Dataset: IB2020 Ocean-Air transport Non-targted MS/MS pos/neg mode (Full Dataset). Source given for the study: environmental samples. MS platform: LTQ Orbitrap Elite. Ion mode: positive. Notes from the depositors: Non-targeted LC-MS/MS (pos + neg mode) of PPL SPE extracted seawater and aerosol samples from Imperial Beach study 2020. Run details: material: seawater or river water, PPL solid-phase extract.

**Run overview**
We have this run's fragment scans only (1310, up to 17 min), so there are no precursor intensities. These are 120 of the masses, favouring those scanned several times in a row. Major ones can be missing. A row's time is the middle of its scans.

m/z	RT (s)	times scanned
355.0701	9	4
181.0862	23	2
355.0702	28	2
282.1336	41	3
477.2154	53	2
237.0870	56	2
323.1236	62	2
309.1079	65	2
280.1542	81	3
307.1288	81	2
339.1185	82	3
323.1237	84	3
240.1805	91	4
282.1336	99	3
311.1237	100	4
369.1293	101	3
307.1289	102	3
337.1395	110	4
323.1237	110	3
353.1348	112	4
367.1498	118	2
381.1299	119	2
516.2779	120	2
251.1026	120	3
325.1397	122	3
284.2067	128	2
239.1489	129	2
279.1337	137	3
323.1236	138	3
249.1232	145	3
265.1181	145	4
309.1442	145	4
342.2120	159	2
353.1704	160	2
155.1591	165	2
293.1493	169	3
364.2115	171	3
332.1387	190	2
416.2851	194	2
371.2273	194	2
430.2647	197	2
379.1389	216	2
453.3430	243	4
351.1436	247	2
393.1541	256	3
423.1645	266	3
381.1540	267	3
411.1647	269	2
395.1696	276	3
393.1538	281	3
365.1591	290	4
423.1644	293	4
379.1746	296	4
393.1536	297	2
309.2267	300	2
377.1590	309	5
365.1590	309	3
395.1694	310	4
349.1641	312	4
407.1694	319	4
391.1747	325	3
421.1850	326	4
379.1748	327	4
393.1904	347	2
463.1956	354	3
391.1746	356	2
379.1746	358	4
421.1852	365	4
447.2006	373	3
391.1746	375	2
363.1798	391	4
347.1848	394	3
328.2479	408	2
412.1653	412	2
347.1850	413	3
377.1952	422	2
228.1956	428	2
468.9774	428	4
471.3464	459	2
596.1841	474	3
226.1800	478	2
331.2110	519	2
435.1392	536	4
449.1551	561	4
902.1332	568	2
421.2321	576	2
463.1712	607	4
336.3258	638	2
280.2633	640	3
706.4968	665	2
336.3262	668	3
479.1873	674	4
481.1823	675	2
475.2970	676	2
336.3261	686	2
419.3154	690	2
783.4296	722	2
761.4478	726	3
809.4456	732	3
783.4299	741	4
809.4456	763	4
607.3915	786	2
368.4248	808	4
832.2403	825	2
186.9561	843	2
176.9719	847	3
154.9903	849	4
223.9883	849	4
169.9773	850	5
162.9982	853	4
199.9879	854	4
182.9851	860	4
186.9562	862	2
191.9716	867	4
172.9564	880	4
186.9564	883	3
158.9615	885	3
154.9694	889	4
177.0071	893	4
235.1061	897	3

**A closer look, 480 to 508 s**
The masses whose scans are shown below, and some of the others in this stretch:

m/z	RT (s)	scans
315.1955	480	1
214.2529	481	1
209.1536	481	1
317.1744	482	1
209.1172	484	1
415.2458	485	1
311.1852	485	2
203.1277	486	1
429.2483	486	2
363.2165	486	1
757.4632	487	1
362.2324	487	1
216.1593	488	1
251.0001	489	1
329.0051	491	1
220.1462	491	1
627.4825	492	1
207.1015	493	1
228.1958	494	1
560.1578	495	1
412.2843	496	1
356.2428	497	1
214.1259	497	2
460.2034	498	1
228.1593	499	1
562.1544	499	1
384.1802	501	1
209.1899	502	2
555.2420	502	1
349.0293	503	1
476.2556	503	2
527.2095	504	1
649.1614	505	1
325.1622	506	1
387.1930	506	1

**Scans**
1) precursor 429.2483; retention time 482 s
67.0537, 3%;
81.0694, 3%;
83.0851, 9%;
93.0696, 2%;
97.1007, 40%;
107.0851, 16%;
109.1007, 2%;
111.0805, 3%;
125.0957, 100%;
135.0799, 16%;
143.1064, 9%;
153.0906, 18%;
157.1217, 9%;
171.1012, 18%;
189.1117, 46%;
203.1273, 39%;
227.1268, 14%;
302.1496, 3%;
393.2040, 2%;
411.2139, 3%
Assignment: Ion formula C22H37O8+; adduct and structure open.
Annotated peaks:
83.0851 C6H11+
97.1007 C7H13+
107.0851 C8H11+
125.0957 C8H13O+
135.0799 C9H11O+
143.1064 C8H15O2+
153.0906 C9H13O2+
157.1217 C9H17O2+
171.1012 C9H15O3+
189.1117 C9H17O4+
203.1273 C10H19O4+
227.1268 C12H19O4+

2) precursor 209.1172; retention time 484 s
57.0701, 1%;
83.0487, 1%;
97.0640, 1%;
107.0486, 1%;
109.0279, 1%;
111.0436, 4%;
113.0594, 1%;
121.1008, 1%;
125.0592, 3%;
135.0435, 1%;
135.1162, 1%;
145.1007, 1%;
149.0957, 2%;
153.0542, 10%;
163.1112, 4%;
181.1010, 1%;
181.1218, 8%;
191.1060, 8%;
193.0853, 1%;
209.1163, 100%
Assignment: Ion formula C12H17O3+; adduct and structure open.
Annotated peaks:
57.0701 C4H9+
83.0487 C5H7O+
97.0640 C6H9O+
107.0486 C7H7O+
109.0279 C6H5O2+
111.0436 C6H7O2+
113.0594 C6H9O2+
121.1008 C9H13+
125.0592 C7H9O2+
135.0435 C8H7O2+
135.1162 C10H15+
145.1007 C11H13+
149.0957 C10H13O+
153.0542 C8H9O3+
163.1112 C11H15O+
181.1218 C11H17O2+
191.1060 C12H15O2+
193.0853 C11H13O3+
209.1163 C12H17O3+ (precursor)

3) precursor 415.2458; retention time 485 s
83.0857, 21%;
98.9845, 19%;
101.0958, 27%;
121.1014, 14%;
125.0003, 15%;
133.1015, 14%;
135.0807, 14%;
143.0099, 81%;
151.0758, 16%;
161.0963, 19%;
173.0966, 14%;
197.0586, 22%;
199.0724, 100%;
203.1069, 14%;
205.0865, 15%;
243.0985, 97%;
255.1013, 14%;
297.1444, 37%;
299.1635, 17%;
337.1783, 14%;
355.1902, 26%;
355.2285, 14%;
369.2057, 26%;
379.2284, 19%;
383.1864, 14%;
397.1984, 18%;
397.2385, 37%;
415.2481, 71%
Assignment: Likely bis(2-butoxyethyl) 2-(3-hydroxybutoxy)ethyl phosphate, CCCCOCCOP(=O)(OCCOCCCC)OCCOCCC(C)O or a close isomer (C18H39O8P, [M+H]+). Likely class: Organic phosphoric acids and derivatives.
Annotated peaks:
83.0857 C6H11+
98.9845 H4O4P+
101.0958 C6H13O+
121.1014 C9H13+
125.0003 C2H6O4P+
133.1015 C10H13+
135.0807 C9H11O+
143.0099 C2H8O5P+
151.0758 C9H11O2+
161.0963 C11H13O+
199.0724 C6H16O5P+
243.0985 C8H20O6P+
297.1444 C12H26O6P+
415.2481 C18H40O8P+ (precursor)
Structure candidates for C18H39O8P [M+H]+, most likely first:
bis(2-butoxyethyl) 2-(3-hydroxybutoxy)ethyl phosphate, CCCCOCCOP(=O)(OCCOCCCC)OCCOCCC(C)O: 0.43
bis(2-butoxyethyl) 2-(4-hydroxybutoxy)ethyl phosphate, CCCCOCCOP(=O)(OCCOCCCC)OCCOCCCCO: 0.08
bis(2-butoxyethyl) 2-(1-hydroxybutoxy)ethyl phosphate, CCCCOCCOP(=O)(OCCOCCCC)OCCOC(O)CCC: 0.04
not listed: 0.45

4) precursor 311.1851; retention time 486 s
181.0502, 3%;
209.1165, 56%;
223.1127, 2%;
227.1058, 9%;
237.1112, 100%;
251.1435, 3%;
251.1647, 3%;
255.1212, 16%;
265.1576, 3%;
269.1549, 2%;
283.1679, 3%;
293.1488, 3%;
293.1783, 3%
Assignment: Ion C17H27O5+, likely [M+H]+ of C17H26O5; structure open.
Annotated peaks:
209.1165 C12H17O3+
227.1058 C15H15O2+
237.1112 C13H17O4+
255.1212 C13H19O5+

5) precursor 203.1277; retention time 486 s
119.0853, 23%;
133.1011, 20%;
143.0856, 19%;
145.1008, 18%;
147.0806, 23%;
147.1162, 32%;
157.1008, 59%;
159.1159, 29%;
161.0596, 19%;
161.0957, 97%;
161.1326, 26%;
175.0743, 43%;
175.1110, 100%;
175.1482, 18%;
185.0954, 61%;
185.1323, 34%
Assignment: Ion formula C10H19O4+; adduct and structure open. Possibly formed in the source.

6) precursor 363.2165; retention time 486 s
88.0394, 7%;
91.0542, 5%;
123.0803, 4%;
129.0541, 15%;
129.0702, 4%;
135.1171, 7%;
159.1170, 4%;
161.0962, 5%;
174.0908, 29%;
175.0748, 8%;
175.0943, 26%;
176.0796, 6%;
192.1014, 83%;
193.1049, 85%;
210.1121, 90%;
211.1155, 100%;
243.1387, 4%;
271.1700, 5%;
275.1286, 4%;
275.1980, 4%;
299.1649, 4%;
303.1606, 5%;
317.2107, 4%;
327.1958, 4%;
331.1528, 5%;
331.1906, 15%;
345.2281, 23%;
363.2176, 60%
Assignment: By mass alone: 129.0541 C6H9O3+, 88.0394 C3H6NO2+.

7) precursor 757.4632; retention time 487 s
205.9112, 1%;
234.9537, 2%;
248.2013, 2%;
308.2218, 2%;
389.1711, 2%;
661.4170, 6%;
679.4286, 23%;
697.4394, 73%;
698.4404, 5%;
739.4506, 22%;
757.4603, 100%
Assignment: Ion C42H65N2O10+, likely [M+H]+ of C42H64N2O10; structure open.
Annotated peaks:
661.4170 C40H57N2O6+
679.4286 C40H59N2O7+
697.4394 C40H61N2O8+
739.4506 C42H63N2O9+
757.4603 C42H65N2O10+ (precursor)
Structure candidates for C42H64N2O10 [M+H]+, most likely first:
CNCCNCC1(O)C2OC(=O)C=C2C2C(CC3(O)C2(C)CCC2C3(O)CC3CC(C(C)C4CCCC4)CCC4C(O)CCC2(C=O)C34OC(C)=O)C1O (in silico): 0.05
CNCCNCC1(O)C2OC(=O)C=C2C2C(CC3(OC(C)=O)C2(C)CCC2C3(O)CC3CC(C(C)C4CCCC4)CCC4C(O)CCC2(C=O)C34O)C1O (in silico): 0.03
CNCCNCC1(O)C2OC(=O)C=C2C2C(CC3(O)C2(C)CCC2C3(O)CC3CC(C(C)C4CCCC4)CCC4C(OC(C)=O)CCC2(C=O)C34O)C1O (in silico): 0.03
not listed: 0.89

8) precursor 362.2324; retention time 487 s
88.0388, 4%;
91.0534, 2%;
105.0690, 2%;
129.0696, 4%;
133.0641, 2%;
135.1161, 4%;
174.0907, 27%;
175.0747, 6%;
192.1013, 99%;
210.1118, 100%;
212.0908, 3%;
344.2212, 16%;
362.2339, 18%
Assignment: Ion C21H32NO4+, likely [M+H]+ of C21H31NO4; structure open.
Annotated peaks:
88.0388 C3H6NO2+
174.0907 C11H12NO+
175.0747 C11H11O2+
192.1013 C11H14NO2+
210.1118 C11H16NO3+
344.2212 C21H30NO3+
362.2339 C21H32NO4+ (precursor)

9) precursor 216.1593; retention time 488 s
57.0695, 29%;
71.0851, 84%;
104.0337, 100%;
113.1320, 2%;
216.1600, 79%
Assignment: Ion C11H22NO3+, likely [M+H]+ of C11H21NO3; structure open. Likely class: Carboxylic acids and derivatives.
Annotated peaks:
57.0695 C4H9+
71.0851 C5H11+
104.0337 C3H6NO3+
216.1600 C11H22NO3+ (precursor)

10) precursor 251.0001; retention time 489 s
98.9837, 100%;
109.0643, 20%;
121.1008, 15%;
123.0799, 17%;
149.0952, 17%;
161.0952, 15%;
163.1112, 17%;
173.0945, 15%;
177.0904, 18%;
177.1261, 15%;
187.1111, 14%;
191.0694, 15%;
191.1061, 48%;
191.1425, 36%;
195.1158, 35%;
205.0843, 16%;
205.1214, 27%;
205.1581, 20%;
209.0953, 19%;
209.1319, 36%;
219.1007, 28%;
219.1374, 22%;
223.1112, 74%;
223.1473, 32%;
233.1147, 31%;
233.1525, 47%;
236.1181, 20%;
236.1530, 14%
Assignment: Best ion formula, uncertain: C6H14Cl2O4P+.

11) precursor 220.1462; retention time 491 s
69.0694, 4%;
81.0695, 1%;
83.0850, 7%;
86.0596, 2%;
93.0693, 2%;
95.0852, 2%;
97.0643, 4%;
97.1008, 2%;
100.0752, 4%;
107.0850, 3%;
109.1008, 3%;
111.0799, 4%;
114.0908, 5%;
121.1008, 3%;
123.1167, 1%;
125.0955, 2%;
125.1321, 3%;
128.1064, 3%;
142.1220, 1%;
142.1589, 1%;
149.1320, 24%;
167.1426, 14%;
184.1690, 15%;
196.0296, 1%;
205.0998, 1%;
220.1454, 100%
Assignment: Best ion formula, uncertain: C11H23ClNO+.
Annotated peaks:
69.0694 C5H9+
81.0695 C6H9+
83.0850 C6H11+
86.0596 C4H8NO+
93.0693 C7H9+
95.0852 C7H11+
97.0643 C6H9O+
97.1008 C7H13+
100.0752 C5H10NO+
107.0850 C8H11+
109.1008 C8H13+
111.0799 C7H11O+
114.0908 C6H12NO+
123.1167 C9H15+
125.1321 C9H17+
128.1064 C7H14NO+
142.1220 C8H16NO+
142.1589 C9H20N+
184.1690 C11H22NO+
220.1454 C11H23ClNO+ (precursor)

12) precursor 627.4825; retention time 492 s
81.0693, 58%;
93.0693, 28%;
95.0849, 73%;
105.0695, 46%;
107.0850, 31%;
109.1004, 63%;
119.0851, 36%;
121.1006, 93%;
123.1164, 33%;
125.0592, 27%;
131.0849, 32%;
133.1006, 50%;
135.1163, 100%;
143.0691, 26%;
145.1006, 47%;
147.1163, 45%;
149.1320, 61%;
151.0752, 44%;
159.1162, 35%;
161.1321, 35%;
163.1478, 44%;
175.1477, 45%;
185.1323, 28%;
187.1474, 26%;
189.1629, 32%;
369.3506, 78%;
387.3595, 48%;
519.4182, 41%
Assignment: Ion C36H67O8+, likely [M+H]+ of C36H66O8; structure open.
Annotated peaks:
81.0693 C6H9+
93.0693 C7H9+
95.0849 C7H11+
105.0695 C8H9+
107.0850 C8H11+
109.1004 C8H13+
119.0851 C9H11+
121.1006 C9H13+
123.1164 C9H15+
125.0592 C7H9O2+
131.0849 C10H11+
133.1006 C10H13+
135.1163 C10H15+
143.0691 C7H11O3+
145.1006 C11H13+
147.1163 C11H15+
149.1320 C11H17+
151.0752 C9H11O2+
159.1162 C12H15+
161.1321 C12H17+
163.1478 C12H19+
175.1477 C13H19+
185.1323 C14H17+
187.1474 C14H19+
189.1629 C14H21+
387.3595 C27H47O+

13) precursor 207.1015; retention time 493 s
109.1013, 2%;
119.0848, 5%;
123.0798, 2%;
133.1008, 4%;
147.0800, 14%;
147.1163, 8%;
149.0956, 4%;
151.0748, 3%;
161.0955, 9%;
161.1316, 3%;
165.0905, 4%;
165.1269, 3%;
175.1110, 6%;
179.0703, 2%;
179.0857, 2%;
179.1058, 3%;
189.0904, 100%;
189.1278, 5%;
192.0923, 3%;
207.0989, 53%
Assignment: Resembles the [M+H]+ spectrum of Terrecyclic Acid (C=C1C(=O)CC2C3CCC(C(=O)O)C12CC3(C)C, m/z 249.1485); the precursor differs by -C3H6. That gives C12H14O3 ([M+H]+). The link is tentative.
Annotated peaks:
119.0848 C9H11+
123.0798 C8H11O+
133.1008 C10H13+
147.0800 C10H11O+
151.0748 C9H11O2+
161.0955 C11H13O+
165.0905 C10H13O2+
179.0703 C10H11O3+
179.1058 C11H15O2+
189.0904 C12H13O2+
207.0989 C12H15O3+ (precursor)

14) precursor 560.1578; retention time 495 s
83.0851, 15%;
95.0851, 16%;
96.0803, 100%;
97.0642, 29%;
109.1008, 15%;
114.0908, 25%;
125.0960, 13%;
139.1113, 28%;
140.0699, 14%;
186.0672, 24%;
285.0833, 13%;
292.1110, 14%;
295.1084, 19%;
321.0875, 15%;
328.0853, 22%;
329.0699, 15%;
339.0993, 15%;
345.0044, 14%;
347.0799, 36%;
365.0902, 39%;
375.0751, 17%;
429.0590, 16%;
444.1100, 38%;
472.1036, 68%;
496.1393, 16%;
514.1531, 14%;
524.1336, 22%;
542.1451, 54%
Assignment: Losses from the precursor: H2O to 542.1451, CH2O2 + H2O to 496.1393. By mass alone: 140.0699 C7H10NO2+, 139.1113 C9H15O+, 125.0960 C8H13O+, 114.0908 C6H12NO+, 109.1008 C8H13+, 97.0642 C6H9O+, 96.0803 C6H10N+, 95.0851 C7H11+, 83.0851 C6H11+.

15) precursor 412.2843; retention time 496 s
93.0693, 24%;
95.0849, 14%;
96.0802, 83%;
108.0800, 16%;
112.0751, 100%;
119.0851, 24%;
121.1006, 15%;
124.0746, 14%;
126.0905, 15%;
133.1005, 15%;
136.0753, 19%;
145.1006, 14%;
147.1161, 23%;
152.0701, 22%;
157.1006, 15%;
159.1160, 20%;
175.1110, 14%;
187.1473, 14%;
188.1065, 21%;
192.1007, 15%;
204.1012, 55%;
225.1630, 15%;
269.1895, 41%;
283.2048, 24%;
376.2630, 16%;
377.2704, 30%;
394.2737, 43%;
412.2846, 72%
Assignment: Ion formula C26H38NO3+; adduct and structure open.
Annotated peaks:
93.0693 C7H9+
95.0849 C7H11+
96.0802 C6H10N+
108.0800 C7H10N+
112.0751 C6H10NO+
119.0851 C9H11+
121.1006 C9H13+
124.0746 C7H10NO+
126.0905 C7H12NO+
133.1005 C10H13+
136.0753 C8H10NO+
145.1006 C11H13+
147.1161 C11H15+
152.0701 C8H10NO2+
157.1006 C12H13+
159.1160 C12H15+
175.1110 C12H15O+
187.1473 C14H19+
188.1065 C12H14NO+
192.1007 C11H14NO2+
204.1012 C12H14NO2+
225.1630 C17H21+
269.1895 C19H25O+
283.2048 C20H27O+
376.2630 C26H34NO+
377.2704 C26H35NO+•
394.2737 C26H36NO2+
412.2846 C26H38NO3+ (precursor)

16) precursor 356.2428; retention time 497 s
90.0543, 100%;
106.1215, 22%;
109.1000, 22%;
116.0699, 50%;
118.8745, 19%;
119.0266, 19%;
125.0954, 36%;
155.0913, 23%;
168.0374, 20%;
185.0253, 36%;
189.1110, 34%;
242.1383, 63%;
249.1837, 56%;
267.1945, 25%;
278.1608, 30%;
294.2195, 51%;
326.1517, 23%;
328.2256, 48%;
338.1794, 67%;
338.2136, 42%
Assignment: Best ion formula, uncertain: C19H34NO5+.

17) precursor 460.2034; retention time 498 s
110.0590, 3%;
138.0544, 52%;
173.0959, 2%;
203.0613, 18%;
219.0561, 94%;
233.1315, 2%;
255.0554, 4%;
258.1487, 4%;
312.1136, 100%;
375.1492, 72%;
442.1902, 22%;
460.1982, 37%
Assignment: Ranked ion formulas (unconfirmed): C28H31NO3P+ 0.25; C29H31ClNO2+ 0.20. By mass alone: 138.0544 C7H8NO2+.

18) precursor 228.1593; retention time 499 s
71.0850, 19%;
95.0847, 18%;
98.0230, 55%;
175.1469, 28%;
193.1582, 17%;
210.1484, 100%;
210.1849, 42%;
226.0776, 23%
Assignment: Ion formula C12H22NO3+; adduct and structure open.
Annotated peaks:
71.0850 C5H11+
95.0847 C7H11+
98.0230 C4H4NO2+
210.1484 C12H20NO2+

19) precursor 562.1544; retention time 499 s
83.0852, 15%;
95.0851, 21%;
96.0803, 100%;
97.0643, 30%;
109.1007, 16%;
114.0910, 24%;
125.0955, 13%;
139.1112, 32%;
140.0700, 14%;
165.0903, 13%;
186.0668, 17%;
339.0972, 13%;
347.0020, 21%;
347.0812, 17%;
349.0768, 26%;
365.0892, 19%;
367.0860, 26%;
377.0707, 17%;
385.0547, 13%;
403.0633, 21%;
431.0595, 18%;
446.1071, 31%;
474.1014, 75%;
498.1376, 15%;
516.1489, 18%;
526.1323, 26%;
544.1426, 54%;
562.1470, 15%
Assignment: Ranked ion formulas (unconfirmed): C26H28NO13+ 0.87. Under C26H28NO13+: fragments: 544.1426 C26H26NO12+, 526.1323 C26H24NO11+, 516.1489 C25H26NO11+, 498.1376 C25H24NO10+, 474.1014 C22H20NO11+, 446.1071 C21H20NO10+, 431.0595 C20H15O11+, 403.0633 C19H15O10+, 385.0547 C19H13O9+, 377.0707 C14H17O12+, 367.0860 C13H19O12+, 347.0812 C10H19O13+, 165.0903 C10H13O2+, 140.0700 C7H10NO2+, 139.1112 C9H15O+, 125.0955 C8H13O+, 114.0910 C6H12NO+, 109.1007 C8H13+, 97.0643 C6H9O+, 96.0803 C6H10N+, 95.0851 C7H11+, 83.0852 C6H11+. Losses from the precursor: H2O to 544.1426, 2 H2O to 526.1323, CH2O2 + H2O to 498.1376.

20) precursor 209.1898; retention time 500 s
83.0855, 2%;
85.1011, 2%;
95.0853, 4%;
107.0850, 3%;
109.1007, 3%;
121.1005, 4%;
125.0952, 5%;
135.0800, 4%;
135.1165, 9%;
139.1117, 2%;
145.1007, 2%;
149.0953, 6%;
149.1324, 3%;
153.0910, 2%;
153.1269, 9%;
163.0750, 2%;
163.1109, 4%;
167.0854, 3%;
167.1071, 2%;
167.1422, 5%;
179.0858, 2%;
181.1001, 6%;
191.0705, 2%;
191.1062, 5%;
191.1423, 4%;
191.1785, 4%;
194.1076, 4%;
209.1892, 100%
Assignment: Ion formula C14H25O+; adduct and structure open.

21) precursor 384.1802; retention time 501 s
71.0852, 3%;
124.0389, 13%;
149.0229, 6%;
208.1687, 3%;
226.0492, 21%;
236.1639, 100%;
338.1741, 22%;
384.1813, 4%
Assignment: Ion formula C22H26NO5+; adduct and structure open.
Annotated peaks:
124.0389 C6H6NO2+
149.0229 C8H5O3+
226.0492 C13H8NO3+
236.1639 C14H22NO2+
338.1741 C21H24NO3+
384.1813 C22H26NO5+ (precursor)

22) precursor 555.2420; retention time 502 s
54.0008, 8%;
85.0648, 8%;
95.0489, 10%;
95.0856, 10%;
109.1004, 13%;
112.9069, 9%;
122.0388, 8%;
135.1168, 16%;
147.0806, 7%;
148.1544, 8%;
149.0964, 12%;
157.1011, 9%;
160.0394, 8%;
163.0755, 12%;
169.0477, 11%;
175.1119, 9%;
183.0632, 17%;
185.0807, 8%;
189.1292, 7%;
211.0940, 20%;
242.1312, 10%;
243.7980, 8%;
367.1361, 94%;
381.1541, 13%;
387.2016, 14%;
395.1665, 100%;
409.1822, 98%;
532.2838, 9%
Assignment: Losses from the precursor: C6H10O4 to 409.1822. By mass alone: 157.1011 C12H13+, 135.1168 C10H15+, 109.1004 C8H13+, 95.0856 C7H11+, 95.0489 C6H7O+, 85.0648 C5H9O+.

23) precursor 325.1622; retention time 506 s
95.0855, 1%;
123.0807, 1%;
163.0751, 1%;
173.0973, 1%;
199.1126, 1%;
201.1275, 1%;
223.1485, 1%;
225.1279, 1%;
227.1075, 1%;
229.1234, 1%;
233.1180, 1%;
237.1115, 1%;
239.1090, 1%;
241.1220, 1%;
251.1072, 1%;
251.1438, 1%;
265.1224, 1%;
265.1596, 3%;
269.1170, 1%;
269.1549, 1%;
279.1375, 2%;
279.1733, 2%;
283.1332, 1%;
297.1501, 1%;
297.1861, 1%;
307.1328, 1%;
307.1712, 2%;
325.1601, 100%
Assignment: Best ion formula, uncertain: C15H26NaO6+. This scan alone may not settle the call.

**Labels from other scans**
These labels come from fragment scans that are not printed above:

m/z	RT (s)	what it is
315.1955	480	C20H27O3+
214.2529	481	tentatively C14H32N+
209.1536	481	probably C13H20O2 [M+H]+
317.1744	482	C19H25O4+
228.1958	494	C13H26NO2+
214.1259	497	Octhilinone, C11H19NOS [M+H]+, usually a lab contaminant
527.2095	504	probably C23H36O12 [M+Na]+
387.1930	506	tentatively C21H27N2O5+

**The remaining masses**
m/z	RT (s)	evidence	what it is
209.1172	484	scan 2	C12H17O3+
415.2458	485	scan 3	likely bis(2-butoxyethyl) 2-(3-hydroxybutoxy)ethyl phosphate or an isomer, C18H39O8P [M+H]+, usually a lab contaminant
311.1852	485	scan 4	probably C17H26O5 [M+H]+
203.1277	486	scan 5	probably C10H19O4+
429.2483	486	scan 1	C22H37O8+
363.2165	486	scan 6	no label
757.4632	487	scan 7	probably C42H64N2O10 [M+H]+
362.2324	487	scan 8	probably C21H31NO4 [M+H]+
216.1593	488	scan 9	probably C11H21NO3 [M+H]+
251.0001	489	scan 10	tentatively C6H14Cl2O4P+
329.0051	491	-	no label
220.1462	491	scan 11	tentatively C11H23ClNO+
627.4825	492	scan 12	probably C36H66O8 [M+H]+
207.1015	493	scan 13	probably C12H14O3 [M+H]+
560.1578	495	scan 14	no label
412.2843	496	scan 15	C26H38NO3+
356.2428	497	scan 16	tentatively C19H34NO5+
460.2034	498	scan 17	no label
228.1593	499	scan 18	C12H22NO3+
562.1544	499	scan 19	no label
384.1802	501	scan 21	C22H26NO5+
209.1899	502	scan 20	probably C14H25O+
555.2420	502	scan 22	no label
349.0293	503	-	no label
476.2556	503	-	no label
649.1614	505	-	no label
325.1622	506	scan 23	tentatively C15H26NaO6+